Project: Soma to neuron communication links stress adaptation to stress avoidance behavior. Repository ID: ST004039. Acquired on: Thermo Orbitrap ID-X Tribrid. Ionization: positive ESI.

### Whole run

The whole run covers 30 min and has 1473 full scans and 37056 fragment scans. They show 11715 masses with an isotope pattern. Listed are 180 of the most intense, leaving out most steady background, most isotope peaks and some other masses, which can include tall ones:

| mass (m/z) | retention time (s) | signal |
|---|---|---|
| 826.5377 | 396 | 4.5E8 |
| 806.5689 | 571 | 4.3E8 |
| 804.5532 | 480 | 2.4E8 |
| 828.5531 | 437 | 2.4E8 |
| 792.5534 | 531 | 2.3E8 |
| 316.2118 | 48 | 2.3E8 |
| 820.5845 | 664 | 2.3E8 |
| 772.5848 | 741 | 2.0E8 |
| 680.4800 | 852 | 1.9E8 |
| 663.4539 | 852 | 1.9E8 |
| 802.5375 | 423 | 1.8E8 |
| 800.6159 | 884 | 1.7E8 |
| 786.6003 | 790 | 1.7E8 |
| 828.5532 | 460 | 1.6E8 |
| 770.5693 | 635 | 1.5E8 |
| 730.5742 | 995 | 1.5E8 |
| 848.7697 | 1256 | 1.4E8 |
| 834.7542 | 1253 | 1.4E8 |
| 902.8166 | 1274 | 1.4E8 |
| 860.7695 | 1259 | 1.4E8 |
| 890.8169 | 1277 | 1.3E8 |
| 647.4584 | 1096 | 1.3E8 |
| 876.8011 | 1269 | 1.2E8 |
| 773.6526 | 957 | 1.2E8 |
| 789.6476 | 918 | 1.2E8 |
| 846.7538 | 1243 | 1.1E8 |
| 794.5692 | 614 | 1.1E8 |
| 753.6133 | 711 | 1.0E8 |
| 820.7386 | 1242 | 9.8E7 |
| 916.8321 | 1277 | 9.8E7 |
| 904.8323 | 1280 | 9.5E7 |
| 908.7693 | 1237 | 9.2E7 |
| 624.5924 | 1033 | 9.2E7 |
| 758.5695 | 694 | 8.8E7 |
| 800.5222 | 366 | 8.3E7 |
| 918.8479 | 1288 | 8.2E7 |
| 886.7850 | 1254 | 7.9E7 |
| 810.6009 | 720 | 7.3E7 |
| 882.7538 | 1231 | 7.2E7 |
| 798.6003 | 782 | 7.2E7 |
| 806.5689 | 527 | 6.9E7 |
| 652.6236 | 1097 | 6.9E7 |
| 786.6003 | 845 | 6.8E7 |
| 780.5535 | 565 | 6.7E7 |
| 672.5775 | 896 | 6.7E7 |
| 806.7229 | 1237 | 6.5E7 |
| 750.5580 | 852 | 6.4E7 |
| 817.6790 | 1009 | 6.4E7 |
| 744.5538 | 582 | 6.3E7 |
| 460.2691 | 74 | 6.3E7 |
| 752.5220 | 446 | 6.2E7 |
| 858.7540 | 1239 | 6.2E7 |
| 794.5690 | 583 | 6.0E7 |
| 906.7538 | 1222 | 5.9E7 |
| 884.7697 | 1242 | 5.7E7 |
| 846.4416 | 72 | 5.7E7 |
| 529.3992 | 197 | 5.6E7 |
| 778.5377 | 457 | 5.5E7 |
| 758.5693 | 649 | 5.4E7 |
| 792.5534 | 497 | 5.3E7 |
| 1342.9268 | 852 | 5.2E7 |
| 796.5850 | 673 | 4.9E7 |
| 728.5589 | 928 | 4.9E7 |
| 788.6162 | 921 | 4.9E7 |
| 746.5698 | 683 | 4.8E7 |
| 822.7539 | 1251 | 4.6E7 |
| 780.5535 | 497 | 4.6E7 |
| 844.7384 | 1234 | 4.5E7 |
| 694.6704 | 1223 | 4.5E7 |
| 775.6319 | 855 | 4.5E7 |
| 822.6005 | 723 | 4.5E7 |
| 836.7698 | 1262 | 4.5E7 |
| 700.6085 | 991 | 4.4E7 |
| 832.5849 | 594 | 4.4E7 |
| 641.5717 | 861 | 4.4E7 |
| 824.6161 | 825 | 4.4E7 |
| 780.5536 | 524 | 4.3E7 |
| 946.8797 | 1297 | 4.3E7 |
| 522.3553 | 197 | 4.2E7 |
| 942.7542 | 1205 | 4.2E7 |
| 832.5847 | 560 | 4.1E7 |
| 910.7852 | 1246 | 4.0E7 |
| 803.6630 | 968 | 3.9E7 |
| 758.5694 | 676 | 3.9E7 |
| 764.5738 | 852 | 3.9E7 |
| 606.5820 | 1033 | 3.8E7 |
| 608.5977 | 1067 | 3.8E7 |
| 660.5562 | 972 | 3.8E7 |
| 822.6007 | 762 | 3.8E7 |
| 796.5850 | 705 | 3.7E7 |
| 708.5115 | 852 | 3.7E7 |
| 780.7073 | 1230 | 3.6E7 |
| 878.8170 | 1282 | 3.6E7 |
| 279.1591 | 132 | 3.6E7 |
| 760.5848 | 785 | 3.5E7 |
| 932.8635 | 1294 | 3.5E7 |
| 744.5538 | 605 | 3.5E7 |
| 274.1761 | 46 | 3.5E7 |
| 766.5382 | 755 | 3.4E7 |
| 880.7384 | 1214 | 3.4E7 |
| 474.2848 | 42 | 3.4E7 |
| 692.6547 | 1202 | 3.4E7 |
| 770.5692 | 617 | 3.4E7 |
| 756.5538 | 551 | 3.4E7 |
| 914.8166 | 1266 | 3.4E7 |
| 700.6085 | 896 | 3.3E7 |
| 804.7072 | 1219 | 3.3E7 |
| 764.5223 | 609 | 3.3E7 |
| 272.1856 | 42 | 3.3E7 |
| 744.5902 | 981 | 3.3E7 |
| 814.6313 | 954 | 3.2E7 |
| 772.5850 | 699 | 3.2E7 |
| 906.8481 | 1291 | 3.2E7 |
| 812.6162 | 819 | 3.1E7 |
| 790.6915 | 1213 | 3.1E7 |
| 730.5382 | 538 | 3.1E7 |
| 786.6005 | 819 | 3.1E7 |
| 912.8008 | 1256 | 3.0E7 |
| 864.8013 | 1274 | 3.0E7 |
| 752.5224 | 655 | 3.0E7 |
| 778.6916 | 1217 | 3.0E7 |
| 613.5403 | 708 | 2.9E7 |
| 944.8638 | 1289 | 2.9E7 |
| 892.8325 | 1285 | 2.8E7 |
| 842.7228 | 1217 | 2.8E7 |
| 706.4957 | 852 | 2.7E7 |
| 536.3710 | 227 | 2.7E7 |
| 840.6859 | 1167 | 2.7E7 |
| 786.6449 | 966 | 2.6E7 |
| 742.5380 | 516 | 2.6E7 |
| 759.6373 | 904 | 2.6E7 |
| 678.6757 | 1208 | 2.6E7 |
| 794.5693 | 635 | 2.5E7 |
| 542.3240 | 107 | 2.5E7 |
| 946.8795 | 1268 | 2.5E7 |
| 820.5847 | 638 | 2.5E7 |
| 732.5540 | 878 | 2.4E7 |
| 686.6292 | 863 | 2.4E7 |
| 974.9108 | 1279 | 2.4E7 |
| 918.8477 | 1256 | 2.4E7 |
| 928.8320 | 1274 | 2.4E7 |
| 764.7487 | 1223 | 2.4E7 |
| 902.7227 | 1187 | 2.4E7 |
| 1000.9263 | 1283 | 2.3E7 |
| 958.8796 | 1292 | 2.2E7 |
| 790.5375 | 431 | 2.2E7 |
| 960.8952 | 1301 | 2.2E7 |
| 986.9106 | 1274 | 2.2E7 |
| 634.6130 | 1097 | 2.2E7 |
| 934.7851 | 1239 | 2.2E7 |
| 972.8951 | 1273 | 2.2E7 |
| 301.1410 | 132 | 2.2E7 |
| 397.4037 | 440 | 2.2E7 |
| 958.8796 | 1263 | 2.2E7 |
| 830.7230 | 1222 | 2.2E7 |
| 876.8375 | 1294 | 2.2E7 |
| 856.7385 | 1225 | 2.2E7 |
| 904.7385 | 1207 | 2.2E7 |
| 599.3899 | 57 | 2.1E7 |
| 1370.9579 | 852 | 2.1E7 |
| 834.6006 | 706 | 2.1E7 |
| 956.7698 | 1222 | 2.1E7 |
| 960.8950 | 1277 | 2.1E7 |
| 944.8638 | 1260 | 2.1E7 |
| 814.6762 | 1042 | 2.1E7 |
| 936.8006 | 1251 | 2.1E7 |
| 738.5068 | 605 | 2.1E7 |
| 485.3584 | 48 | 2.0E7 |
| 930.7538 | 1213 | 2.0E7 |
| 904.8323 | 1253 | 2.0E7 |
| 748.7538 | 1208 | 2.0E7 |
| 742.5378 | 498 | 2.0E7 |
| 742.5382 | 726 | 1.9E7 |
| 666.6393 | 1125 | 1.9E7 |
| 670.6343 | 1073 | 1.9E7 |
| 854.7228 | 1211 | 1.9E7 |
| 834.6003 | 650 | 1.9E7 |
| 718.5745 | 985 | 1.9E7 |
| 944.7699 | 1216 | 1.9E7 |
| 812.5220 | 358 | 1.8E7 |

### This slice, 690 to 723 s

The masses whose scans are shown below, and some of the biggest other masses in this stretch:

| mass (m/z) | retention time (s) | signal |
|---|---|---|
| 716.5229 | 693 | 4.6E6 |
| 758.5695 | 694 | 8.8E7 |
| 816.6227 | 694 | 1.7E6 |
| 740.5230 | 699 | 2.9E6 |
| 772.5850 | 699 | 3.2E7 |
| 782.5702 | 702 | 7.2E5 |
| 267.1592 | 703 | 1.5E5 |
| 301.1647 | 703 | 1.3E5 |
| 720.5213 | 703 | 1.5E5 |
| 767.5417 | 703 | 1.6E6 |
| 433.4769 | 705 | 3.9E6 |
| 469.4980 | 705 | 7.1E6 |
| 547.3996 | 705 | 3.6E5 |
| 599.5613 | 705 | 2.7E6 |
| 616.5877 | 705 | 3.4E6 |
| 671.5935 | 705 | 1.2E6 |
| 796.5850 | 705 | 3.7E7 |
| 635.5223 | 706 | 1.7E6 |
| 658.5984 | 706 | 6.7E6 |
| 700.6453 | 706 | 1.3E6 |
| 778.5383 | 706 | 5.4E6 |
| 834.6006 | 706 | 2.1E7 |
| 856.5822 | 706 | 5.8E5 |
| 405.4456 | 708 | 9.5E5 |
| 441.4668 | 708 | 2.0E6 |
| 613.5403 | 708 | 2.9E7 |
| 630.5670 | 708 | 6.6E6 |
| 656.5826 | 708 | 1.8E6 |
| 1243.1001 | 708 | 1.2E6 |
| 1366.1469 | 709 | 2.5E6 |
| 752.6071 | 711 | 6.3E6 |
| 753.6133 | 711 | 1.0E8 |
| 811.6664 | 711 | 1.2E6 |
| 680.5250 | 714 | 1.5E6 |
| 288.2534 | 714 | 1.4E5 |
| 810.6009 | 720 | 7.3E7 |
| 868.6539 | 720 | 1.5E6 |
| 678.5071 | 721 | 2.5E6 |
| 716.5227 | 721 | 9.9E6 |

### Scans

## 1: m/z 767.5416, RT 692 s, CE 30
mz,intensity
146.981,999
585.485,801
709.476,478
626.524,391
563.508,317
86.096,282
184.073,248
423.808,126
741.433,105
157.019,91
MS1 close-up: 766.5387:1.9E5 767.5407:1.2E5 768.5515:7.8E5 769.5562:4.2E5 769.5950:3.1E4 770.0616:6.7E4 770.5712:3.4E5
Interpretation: Best ion formula, uncertain: C43H77NO8P+. The selected precursor is its M+1 isotope peak.

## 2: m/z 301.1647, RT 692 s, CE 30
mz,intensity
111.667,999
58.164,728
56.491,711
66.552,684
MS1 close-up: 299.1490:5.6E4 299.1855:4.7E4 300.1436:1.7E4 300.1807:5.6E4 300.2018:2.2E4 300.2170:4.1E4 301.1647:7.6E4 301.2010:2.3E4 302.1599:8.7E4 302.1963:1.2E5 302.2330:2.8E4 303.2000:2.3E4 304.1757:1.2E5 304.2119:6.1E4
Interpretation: Best ion formula, uncertain: C15H25O6+. Another ion of the same compound would help confirm this. Some main peaks are unassigned, so the spectrum may be mixed.

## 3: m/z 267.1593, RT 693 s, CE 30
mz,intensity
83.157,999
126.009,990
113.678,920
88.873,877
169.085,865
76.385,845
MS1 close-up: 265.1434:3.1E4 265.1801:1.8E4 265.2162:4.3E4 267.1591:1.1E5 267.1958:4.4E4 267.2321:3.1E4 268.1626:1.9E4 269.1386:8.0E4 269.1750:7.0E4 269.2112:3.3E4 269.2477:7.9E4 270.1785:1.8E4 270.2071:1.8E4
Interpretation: Best ion formula, uncertain: C15H23O4+. A better scan would help confirm this. Some main peaks are unassigned, so the spectrum may be mixed.

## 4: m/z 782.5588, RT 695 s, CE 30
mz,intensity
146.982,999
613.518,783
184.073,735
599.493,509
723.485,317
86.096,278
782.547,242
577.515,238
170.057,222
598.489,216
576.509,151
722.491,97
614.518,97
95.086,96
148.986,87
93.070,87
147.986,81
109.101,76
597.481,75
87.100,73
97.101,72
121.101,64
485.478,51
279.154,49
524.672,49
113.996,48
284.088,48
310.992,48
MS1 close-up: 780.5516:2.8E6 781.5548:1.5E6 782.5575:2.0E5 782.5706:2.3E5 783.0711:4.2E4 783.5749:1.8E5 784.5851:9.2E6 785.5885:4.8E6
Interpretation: Best ion formula, uncertain: C42H80NNaO8P+. The selected precursor is its M+2 isotope peak. The spectrum may be mixed.

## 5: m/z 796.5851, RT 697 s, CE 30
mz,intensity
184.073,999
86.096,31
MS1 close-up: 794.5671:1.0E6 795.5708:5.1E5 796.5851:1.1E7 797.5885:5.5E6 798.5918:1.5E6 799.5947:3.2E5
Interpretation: Best ion formula, uncertain: C45H83NO8P+.
Fragment ions: 184.073 C5H15NO4P+

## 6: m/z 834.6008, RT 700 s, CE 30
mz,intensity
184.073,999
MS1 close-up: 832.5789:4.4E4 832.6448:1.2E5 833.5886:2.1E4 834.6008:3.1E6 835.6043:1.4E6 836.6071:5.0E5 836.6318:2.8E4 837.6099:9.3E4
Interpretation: Ion C48H85NO8P+, likely [M+H]+ of C48H84NO8P; structure open. Class: Glycerophospholipids.
Fragment ions: 184.073 C5H15NO4P+

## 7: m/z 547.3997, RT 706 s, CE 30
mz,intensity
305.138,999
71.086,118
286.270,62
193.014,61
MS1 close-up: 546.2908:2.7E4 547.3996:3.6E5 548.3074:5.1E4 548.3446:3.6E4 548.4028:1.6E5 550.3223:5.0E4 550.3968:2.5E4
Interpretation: Ion C33H55O6+, likely [M+H]+ of C33H54O6; structure open. Class: Benzene and substituted derivatives.
Fragment ions: 305.138 C17H21O5+ | 71.086 C5H11+
Structure candidates for C33H54O6 [M+H]+, most likely first: trioctyl benzene-1,2,4-tricarboxylate, CCCCCCCCOC(=O)c1ccc(C(=O)OCCCCCCCC)c(C(=O)OCCCCCCCC)c1: 0.19 | Tris(2-ethylhexyl)trimellitate, CCCCC(CC)COC(=O)c1ccc(C(=O)OCC(CC)CCCC)c(C(=O)OCC(CC)CCCC)c1: 0.15 | tris(6-methylheptyl) benzene-1,2,4-tricarboxylate, CC(C)CCCCCOC(=O)c1ccc(C(=O)OCCCCCC(C)C)c(C(=O)OCCCCCC(C)C)c1: 0.06 | not listed: 0.60

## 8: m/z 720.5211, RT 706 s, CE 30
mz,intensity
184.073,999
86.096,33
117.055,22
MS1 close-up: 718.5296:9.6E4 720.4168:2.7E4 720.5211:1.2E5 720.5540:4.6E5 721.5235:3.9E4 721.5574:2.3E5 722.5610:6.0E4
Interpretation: Candidate ion formulas, none certain: C45H70NO6+ 0.10. The spectrum may be mixed.

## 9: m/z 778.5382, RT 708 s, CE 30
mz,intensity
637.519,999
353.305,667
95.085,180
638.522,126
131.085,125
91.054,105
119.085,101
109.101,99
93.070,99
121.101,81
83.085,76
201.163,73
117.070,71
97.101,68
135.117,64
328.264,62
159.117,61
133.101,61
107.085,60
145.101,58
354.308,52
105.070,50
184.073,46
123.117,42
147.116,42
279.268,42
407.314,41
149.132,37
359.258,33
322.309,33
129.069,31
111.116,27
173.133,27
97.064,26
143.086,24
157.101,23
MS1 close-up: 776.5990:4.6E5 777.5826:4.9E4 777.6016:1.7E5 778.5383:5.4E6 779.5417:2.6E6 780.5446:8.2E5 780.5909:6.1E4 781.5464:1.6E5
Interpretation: Lipid: PE 39:6 (C44H76NO8P, [M+H]+). Sum composition; the individual chains are not resolved.
Fragment ions: 637.519 C42H69O4+ | 407.314 C25H43O4+ | 353.305 C22H41O3+ | 279.268 C19H35O+ | 201.163 C15H21+ | 159.117 C12H15+ | 147.116 C11H15+ | 145.101 C11H13+ | 135.117 C10H15+ | 133.101 C10H13+ | 131.085 C10H11+ | 123.117 C9H15+ | 121.101 C9H13+ | 119.085 C9H11+ | 117.070 C9H9+ | 109.101 C8H13+ | 107.085 C8H11+ | 105.070 C8H9+ | 97.101 C7H13+ | 95.085 C7H11+ | 93.070 C7H9+ | 91.054 C7H7+ | 83.085 C6H11+

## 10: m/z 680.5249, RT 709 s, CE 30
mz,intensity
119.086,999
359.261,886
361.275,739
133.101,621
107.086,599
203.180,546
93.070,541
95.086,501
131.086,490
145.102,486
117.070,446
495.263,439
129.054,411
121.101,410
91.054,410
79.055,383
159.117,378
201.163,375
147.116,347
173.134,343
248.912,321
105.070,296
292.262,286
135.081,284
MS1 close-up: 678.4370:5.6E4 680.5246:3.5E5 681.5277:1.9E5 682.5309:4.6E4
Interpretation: The ion is C43H70NO5+. Class: Glycerolipids.
Fragment ions: 361.275 C26H35N+• | 359.261 C26H33N+• | 203.180 C15H23+ | 201.163 C15H21+ | 159.117 C12H15+ | 147.116 C11H15+ | 145.102 C11H13+ | 135.081 C9H11O+ | 133.101 C10H13+ | 131.086 C10H11+ | 129.054 C6H9O3+ | 121.101 C9H13+ | 119.086 C9H11+ | 117.070 C9H9+ | 107.086 C8H11+ | 105.070 C8H9+ | 95.086 C7H11+ | 93.070 C7H9+ | 91.054 C7H7+ | 79.055 C6H7+

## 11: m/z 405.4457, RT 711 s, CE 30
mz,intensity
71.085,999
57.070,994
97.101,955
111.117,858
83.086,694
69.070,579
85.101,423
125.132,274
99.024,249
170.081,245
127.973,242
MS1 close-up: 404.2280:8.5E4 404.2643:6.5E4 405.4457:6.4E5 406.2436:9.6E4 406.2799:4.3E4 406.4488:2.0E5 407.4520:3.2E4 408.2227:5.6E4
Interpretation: Formula only (level 4): ion C29H57+; adduct uncertain.
Fragment ions: 125.132 C9H17+ | 111.117 C8H15+ | 97.101 C7H13+ | 85.101 C6H13+ | 83.086 C6H11+ | 71.085 C5H11+ | 69.070 C5H9+ | 57.070 C4H9+

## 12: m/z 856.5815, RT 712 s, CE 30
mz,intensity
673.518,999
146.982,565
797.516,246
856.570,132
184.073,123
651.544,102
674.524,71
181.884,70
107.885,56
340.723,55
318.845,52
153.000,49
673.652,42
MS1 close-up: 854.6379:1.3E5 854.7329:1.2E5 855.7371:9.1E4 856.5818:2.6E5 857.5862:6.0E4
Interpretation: Ion C48H84NNaO8P+, likely [M+Na]+ of C48H84NO8P; structure open. Class: Glycerophospholipids.
Fragment ions: 673.518 C45H69O4+ | 651.544 C38H77NaO4P+ | 146.982 C2H5NaO4P+

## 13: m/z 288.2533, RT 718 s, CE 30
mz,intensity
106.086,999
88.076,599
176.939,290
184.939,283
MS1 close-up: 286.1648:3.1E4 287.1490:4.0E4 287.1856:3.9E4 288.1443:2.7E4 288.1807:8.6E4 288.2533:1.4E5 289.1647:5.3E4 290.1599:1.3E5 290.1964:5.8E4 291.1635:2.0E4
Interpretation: Ion C16H34NO3+, likely [M+H]+ of C16H33NO3; structure open.
Fragment ions: 106.086 C4H12NO2+ | 88.076 C4H10NO+
Structure candidates for C16H33NO3 [M+H]+, most likely first: Lauryl diethanolamide, CCCCCCCCCCCC(=O)N(CCO)CCO: 0.32 | not listed: 0.68

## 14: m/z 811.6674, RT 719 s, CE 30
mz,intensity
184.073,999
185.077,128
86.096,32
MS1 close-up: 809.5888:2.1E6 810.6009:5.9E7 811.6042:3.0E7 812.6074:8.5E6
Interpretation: Tentatively the lipid SM 42:3;O2 (C47H91N2O6P, [M+H]+). The spectrum may be mixed.
Fragment ions: 184.073 C5H15NO4P+

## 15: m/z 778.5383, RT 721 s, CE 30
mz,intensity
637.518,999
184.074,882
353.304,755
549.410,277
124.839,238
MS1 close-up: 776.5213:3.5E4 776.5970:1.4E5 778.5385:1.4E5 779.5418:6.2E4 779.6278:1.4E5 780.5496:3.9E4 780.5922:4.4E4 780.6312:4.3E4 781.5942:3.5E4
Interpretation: The ion is C44H77NO8P+.
Fragment ions: 637.518 C42H69O4+ | 353.304 C22H41O3+

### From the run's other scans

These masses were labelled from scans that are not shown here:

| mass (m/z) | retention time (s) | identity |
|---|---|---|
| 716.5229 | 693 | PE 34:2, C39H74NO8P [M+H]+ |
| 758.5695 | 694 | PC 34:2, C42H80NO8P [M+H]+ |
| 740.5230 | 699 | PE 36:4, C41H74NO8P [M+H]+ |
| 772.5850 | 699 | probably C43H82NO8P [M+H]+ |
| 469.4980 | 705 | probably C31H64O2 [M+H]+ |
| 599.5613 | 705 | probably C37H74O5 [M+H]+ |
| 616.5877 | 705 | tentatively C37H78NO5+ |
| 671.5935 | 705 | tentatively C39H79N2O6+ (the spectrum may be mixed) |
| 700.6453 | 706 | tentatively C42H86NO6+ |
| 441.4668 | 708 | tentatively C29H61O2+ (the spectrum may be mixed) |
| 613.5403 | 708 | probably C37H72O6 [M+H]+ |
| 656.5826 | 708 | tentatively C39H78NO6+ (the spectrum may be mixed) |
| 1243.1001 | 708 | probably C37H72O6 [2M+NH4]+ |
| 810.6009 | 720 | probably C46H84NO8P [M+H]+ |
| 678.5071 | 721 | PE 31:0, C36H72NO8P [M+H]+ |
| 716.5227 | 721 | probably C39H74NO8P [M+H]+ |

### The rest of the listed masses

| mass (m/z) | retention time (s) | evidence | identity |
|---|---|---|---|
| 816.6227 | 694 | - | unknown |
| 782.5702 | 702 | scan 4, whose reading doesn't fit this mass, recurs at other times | unknown (perhaps background, or a peak's tail) |
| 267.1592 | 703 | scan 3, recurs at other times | tentatively C15H23O4+ (the spectrum may be mixed) (perhaps background, or a peak's tail) |
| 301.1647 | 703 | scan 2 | tentatively C15H25O6+ (the spectrum may be mixed) |
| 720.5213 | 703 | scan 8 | unknown |
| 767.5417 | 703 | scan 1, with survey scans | probably an isotope peak of 766.5383 |
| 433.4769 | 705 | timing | probably [M+H-2H2O]+ of the molecule that gives 469.4980 (C31H64O2) |
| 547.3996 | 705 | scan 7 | probably C33H54O6 [M+H]+ |
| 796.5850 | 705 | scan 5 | tentatively C45H83NO8P+ |
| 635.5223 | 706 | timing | probably [M+Na]+ of the molecule that gives 613.5403 (C37H72O6) |
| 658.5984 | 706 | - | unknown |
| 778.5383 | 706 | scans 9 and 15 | PE 39:6, C44H76NO8P [M+H]+ |
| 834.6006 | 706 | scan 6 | probably C48H84NO8P [M+H]+ |
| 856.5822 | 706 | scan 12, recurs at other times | probably C48H84NO8P [M+Na]+ (perhaps background, or a peak's tail) |
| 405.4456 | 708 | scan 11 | C29H57+ |
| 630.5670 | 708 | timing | probably [M+NH4]+ of the molecule that gives 613.5403 (C37H72O6) |
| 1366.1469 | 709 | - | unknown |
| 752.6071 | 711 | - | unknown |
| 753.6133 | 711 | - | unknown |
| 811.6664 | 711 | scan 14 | tentatively SM 42:3;O2, C47H91N2O6P [M+H]+ (the spectrum may be mixed) |
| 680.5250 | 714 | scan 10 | C43H70NO5+ |
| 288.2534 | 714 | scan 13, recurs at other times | probably C16H33NO3 [M+H]+ (perhaps background, or a peak's tail) |
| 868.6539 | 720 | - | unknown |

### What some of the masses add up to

- At 705 s, 2 masses probably come from one molecule, C31H64O2: 469.4980 [M+H]+ and 433.4769 [M+H-2H2O]+.
- At 708 s, 3 masses probably come from one molecule, C37H72O6: 613.5403 [M+H]+, 635.5223 [M+Na]+ and 630.5670 [M+NH4]+.